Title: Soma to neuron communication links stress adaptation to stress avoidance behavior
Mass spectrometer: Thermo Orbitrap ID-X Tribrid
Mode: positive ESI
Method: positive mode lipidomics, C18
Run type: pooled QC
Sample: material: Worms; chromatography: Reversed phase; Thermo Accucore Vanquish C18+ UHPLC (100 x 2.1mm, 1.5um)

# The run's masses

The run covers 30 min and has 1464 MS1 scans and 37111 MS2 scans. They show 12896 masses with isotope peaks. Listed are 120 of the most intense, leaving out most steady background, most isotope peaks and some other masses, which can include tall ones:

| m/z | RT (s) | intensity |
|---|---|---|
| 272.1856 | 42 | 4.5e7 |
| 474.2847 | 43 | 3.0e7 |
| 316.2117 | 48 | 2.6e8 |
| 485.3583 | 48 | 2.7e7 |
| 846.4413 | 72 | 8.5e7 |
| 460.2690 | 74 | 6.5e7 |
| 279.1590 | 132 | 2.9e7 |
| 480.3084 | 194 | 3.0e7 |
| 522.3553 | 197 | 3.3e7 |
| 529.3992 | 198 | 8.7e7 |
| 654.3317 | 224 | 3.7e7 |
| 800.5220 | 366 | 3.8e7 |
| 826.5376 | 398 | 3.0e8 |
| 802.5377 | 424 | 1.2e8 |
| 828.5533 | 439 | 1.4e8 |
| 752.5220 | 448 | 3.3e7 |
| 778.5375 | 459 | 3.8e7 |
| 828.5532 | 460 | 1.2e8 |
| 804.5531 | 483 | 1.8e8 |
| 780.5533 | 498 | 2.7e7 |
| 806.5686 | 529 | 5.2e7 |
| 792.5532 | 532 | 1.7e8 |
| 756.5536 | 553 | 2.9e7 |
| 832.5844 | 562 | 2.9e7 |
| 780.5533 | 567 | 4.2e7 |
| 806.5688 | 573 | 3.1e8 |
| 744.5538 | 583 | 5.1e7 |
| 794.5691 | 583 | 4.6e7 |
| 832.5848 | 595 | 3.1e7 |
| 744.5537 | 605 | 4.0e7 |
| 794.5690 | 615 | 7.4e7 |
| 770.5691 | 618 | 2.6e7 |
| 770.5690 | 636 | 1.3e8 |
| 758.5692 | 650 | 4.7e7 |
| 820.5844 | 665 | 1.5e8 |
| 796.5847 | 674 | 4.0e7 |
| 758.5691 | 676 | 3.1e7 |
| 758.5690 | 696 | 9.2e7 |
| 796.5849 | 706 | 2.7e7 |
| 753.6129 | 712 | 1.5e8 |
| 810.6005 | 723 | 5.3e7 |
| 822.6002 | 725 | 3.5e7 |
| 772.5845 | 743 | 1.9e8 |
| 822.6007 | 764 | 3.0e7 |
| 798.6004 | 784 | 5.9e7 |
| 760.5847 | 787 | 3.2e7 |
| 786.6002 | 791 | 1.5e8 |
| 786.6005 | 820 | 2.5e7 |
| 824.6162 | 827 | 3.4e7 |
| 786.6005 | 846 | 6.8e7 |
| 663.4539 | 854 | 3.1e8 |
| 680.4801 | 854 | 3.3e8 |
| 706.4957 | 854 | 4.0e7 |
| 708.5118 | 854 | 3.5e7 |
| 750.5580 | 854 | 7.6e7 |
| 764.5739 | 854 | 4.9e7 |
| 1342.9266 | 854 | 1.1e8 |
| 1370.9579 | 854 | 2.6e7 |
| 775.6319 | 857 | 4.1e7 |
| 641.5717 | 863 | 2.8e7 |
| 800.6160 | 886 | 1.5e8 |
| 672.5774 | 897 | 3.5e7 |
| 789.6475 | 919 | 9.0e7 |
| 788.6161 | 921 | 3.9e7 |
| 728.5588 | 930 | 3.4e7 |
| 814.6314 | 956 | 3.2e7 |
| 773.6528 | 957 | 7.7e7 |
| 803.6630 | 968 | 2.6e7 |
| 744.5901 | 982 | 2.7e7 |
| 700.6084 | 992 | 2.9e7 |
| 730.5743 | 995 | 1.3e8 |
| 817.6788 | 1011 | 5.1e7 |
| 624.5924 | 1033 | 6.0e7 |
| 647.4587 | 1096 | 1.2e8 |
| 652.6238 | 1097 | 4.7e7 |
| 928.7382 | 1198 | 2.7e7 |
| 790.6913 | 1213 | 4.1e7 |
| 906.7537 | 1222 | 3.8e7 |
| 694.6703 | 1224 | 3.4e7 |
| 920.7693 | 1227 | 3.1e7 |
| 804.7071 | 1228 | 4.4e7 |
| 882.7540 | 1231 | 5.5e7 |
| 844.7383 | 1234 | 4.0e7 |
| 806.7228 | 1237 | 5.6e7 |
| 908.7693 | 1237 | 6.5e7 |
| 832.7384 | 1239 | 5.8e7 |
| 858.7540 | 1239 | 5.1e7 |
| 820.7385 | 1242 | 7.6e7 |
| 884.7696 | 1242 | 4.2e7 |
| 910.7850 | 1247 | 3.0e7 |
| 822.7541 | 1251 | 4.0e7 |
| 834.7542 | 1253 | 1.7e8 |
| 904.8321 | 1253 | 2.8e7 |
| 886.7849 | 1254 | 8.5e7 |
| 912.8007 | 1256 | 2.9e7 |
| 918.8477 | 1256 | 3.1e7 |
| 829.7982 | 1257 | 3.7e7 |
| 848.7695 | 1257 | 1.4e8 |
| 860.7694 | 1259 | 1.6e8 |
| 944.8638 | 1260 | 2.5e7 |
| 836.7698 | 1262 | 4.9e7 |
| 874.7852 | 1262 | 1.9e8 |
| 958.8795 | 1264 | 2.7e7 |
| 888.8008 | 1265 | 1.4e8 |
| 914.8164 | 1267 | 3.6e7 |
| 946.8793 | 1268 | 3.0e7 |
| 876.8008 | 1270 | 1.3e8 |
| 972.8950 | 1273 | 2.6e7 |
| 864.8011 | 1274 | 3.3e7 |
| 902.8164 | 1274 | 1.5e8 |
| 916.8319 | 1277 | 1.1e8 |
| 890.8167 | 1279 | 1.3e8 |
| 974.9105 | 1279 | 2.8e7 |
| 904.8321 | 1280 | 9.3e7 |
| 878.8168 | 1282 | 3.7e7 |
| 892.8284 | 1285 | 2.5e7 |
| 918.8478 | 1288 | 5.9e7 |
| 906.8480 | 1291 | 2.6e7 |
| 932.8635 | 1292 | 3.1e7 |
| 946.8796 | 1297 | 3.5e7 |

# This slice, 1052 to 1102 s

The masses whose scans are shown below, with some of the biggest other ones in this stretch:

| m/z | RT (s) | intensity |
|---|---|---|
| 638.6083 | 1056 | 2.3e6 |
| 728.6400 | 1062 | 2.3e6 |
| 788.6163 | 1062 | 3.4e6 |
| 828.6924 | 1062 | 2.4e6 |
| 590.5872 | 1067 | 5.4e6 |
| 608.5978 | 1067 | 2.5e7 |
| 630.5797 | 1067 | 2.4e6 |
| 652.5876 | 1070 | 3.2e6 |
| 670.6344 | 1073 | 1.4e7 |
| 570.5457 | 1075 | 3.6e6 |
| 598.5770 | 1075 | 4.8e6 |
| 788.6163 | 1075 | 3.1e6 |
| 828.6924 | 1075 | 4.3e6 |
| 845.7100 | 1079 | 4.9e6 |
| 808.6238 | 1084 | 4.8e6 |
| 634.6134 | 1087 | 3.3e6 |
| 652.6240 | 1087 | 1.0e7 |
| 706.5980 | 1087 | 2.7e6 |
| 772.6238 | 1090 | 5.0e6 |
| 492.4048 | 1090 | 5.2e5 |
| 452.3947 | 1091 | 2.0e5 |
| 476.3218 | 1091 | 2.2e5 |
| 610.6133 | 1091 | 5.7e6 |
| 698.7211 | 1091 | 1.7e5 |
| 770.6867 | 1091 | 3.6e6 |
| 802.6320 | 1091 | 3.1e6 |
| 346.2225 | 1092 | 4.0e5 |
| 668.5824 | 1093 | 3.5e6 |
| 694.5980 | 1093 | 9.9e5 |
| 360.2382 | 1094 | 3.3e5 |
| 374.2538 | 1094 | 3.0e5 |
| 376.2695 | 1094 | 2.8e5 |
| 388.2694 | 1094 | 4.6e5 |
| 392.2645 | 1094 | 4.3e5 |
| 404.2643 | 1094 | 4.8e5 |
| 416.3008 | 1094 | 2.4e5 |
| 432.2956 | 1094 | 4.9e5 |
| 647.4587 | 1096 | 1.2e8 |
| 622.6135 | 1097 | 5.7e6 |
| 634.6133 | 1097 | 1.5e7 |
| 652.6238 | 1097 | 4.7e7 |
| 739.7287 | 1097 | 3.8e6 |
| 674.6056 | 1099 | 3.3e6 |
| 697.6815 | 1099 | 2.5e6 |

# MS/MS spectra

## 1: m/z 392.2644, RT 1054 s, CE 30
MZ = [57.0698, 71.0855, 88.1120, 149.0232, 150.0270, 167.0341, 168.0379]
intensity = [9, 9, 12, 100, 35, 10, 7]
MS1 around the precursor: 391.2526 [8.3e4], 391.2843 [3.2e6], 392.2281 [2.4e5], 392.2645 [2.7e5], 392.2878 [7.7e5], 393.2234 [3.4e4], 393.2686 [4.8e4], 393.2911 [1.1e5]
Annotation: Tentative composition C19H38NO7+. Another ion of the same compound would help confirm this. Estimated probability 0.76. The spectrum may be mixed.
Peak formulas, by exact mass: 167.0341 C8H7O4+; 149.0232 C8H5O3+; 88.1120 C5H14N+; 71.0855 C5H11+; 57.0698 C4H9+

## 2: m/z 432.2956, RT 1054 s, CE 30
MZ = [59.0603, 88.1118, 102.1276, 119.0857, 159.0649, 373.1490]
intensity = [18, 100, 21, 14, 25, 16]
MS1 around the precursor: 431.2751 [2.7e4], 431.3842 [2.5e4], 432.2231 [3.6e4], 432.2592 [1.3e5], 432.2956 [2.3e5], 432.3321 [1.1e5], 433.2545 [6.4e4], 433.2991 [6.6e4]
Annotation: Tentative composition C22H42NO7+. Estimated probability 0.72. The spectrum may be mixed.
Peak formulas, by exact mass: 159.0649 C7H11O4+; 119.0857 C9H11+; 102.1276 C6H16N+; 88.1118 C5H14N+
Possible structures for C22H38O7 [M+NH4]+ (probability): Ascorbyl palmitate, CCCCCCCCCCCCCCCC(=O)OCC(O)C1OC(=O)C(O)=C1O (0.14); other (0.86)

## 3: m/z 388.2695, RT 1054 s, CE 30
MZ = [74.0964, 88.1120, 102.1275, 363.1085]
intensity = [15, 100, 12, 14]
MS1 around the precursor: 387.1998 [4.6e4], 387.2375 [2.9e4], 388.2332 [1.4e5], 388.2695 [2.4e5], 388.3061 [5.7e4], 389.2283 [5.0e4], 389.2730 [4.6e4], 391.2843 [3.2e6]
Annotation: Tentative composition C20H38NO6+. Another ion of the same compound would help confirm this. Estimated probability 0.65. The spectrum may be mixed.
Peak formulas, by exact mass: 102.1275 C6H16N+; 88.1120 C5H14N+; 74.0964 C4H12N+

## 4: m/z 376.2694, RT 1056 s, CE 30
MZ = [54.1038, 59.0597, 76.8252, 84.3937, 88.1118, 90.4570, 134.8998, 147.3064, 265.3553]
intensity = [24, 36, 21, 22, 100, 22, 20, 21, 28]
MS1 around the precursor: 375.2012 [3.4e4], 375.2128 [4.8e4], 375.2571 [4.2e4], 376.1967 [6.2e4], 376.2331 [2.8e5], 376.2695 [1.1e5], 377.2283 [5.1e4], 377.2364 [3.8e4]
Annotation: Tentative composition C19H38NO6+. A better scan would help confirm this. Some main peaks are unassigned, so the spectrum may be mixed. The spectrum may be mixed.

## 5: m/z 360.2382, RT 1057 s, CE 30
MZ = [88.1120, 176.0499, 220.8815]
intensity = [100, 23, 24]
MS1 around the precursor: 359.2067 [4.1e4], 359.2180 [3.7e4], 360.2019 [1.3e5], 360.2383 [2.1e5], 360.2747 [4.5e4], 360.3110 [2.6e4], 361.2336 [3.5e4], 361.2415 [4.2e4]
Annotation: Tentative composition C18H34NO6+. A better scan would help confirm this. Estimated probability 0.88. The spectrum may be mixed.
Peak formulas, by exact mass: 88.1120 C5H14N+

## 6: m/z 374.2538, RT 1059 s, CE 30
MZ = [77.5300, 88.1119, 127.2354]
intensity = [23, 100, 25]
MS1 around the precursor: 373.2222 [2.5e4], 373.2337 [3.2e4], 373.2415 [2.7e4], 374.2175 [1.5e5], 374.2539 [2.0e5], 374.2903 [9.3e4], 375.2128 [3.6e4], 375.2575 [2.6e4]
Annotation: Tentative composition C19H36NO6+. A better scan would help confirm this. Estimated probability 0.88. The spectrum may be mixed.
Peak formulas, by exact mass: 88.1119 C5H14N+

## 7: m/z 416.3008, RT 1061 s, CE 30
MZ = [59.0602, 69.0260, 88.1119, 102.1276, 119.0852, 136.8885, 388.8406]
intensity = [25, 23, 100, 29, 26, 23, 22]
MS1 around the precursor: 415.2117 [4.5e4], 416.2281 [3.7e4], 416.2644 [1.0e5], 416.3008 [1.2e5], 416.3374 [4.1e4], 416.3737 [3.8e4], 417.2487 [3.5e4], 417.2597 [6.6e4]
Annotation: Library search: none. No formula scored well. Fragments with one fitting formula: 119.0852 C9H11+, 102.1276 C6H16N+, 88.1119 C5H14N+, 59.0602 C2H7N2+. The spectrum may be mixed.

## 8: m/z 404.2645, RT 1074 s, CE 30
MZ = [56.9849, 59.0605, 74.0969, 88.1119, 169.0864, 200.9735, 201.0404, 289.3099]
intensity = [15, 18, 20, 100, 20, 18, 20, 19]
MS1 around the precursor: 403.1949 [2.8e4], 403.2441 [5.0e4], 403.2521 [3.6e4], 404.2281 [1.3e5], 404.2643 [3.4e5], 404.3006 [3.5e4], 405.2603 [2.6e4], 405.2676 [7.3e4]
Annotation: Tentative composition C20H38NO7+. Another ion of the same compound would help confirm this. Estimated probability 0.59.
Peak formulas, by exact mass: 169.0864 C9H13O3+; 88.1119 C5H14N+; 74.0969 C4H12N+

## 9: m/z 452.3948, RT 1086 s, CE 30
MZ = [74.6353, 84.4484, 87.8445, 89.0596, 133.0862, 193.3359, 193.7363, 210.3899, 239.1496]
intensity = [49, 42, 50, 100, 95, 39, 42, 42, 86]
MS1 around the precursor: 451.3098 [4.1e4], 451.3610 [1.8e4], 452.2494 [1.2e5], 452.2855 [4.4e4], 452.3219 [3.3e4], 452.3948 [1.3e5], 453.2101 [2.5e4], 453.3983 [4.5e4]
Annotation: [M+NH4]+ of C24H50O6; probably CCCCCCCCCCCCCCOCCOCCOCCOCCOCCO or a near isomer. The spectrum may be mixed.

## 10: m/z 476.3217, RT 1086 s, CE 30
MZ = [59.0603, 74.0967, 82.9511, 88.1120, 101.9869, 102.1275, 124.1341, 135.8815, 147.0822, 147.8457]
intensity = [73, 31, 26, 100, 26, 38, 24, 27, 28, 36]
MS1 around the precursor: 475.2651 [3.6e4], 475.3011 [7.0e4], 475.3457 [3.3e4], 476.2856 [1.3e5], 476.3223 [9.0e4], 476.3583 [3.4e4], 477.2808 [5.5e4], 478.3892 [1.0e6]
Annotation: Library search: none. No formula scored well. Fragments with one fitting formula: 102.1275 C6H16N+, 88.1120 C5H14N+, 74.0967 C4H12N+, 59.0603 C2H7N2+. The spectrum may be mixed.

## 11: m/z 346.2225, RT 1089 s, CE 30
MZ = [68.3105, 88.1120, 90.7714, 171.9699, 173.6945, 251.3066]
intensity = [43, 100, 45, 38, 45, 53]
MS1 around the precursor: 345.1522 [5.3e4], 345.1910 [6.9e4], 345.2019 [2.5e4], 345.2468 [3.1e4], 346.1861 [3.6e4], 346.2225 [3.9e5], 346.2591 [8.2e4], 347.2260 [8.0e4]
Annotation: Tentative composition C17H32NO6+. A better scan would help confirm this. Some main peaks are unassigned, so the spectrum may be mixed.

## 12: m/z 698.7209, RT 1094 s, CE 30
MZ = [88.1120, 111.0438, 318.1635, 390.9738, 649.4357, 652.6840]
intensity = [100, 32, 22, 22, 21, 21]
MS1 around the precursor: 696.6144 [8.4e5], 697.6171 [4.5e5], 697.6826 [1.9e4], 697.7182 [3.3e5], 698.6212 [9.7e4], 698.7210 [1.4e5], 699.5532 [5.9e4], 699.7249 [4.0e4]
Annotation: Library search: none. No formula scored well. Fragments with one fitting formula: 111.0438 C6H7O2+, 88.1120 C5H14N+.

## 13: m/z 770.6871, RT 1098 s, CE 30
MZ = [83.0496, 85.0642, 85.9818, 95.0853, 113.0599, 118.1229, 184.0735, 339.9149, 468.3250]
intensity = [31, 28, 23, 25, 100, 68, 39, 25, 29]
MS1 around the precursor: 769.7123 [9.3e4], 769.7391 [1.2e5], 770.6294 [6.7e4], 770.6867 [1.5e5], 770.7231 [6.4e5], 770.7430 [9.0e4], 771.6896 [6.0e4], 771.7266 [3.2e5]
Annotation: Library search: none. No formula scored well. Fragments with one fitting formula: 118.1229 C6H16NO+, 113.0599 C6H9O2+, 95.0853 C7H11+. The spectrum may be mixed.

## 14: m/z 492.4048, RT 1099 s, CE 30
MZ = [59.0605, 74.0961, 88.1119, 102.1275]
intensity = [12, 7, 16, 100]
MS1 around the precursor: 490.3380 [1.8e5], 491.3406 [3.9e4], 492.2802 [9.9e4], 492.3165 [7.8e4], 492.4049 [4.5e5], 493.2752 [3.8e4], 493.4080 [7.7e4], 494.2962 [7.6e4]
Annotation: Tentative composition C30H54NO4+. Estimated probability 0.80.

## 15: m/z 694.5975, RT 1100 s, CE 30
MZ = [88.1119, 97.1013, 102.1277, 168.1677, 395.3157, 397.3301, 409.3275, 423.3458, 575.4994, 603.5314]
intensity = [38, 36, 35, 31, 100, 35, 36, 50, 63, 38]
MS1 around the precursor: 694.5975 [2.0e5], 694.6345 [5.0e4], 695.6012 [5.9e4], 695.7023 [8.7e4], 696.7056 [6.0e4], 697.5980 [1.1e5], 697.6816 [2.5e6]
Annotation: Tentative composition C42H80NO6+. Estimated probability 0.75.
Peak formulas, by exact mass: 423.3458 C26H47O4+; 397.3301 C24H45O4+; 395.3157 C24H43O4+; 97.1013 C7H13+

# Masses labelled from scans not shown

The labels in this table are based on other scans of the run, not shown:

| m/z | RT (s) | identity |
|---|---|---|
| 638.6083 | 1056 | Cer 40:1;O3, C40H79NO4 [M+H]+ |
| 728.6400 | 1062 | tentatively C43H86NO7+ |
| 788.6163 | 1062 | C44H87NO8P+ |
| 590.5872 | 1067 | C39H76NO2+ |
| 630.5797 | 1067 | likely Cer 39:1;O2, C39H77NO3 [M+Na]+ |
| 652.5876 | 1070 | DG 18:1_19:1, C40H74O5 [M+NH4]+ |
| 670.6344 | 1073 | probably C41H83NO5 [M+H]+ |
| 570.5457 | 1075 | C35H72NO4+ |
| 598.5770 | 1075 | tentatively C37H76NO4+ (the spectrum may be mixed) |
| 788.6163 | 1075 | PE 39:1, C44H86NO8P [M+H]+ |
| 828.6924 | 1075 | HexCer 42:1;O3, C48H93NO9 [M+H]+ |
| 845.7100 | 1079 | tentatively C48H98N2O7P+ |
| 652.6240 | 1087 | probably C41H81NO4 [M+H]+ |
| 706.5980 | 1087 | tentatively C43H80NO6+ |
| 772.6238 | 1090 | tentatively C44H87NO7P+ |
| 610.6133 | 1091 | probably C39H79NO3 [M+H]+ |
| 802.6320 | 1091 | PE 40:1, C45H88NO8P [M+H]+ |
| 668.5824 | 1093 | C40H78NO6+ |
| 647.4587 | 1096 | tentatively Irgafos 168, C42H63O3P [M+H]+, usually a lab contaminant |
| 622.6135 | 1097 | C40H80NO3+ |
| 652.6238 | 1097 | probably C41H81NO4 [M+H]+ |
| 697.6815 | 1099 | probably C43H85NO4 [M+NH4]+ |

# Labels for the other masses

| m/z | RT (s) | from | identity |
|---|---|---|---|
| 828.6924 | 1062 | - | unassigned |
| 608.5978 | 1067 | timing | probably [M+H]+ of the molecule that gives 630.5797 (likely Cer 39:1;O2) |
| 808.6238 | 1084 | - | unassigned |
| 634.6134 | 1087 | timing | probably [M+H-H2O]+ of the molecule that gives 652.6240 (C41H81NO4) |
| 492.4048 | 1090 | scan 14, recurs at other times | tentatively C30H54NO4+ (perhaps background, or a peak's tail) |
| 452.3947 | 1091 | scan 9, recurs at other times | likely CCCCCCCCCCCCCCOCCOCCOCCOCCOCCO or an isomer, C24H50O6 [M+NH4]+ (the spectrum may be mixed), usually a lab contaminant (perhaps background, or a peak's tail) |
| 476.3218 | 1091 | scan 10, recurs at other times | unassigned (perhaps background, or a peak's tail) |
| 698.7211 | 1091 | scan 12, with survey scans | probably an isotope peak of 697.7181 |
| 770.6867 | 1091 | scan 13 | unassigned |
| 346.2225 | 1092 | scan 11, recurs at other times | tentatively C17H32NO6+ (the spectrum may be mixed) (perhaps background, or a peak's tail) |
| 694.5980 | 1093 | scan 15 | tentatively C42H80NO6+ |
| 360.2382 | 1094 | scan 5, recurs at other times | tentatively C18H34NO6+ (the spectrum may be mixed) (perhaps background, or a peak's tail) |
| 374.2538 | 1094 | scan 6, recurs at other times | tentatively C19H36NO6+ (the spectrum may be mixed) (perhaps background, or a peak's tail) |
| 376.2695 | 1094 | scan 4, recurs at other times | tentatively C19H38NO6+ (the spectrum may be mixed) (perhaps background, or a peak's tail) |
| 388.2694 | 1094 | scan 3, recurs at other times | tentatively C20H38NO6+ (the spectrum may be mixed) (perhaps background, or a peak's tail) |
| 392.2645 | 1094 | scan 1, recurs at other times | tentatively C19H38NO7+ (the spectrum may be mixed) (perhaps background, or a peak's tail) |
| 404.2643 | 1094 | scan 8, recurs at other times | tentatively C20H38NO7+ (perhaps background, or a peak's tail) |
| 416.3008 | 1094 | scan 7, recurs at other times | unassigned (perhaps background, or a peak's tail) |
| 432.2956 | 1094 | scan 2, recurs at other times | tentatively C22H42NO7+ (the spectrum may be mixed) (perhaps background, or a peak's tail) |
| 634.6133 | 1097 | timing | probably [M+H-H2O]+ of the molecule that gives 652.6238 (C41H81NO4) |
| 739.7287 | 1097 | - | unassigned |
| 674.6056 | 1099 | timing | probably [M+Na]+ of the molecule that gives 652.6238 (C41H81NO4) |

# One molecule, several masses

- At 1067 s, 2 masses probably come from one molecule, likely Cer 39:1;O2 (C39H77NO3): 630.5797 [M+Na]+ and 608.5978 [M+H]+.
- At 1087 s, 2 masses probably come from one molecule, C41H81NO4: 652.6240 [M+H]+ and 634.6134 [M+H-H2O]+.
- At 1097 s, 3 masses probably come from one molecule, C41H81NO4: 652.6238 [M+H]+, 674.6056 [M+Na]+ and 634.6133 [M+H-H2O]+.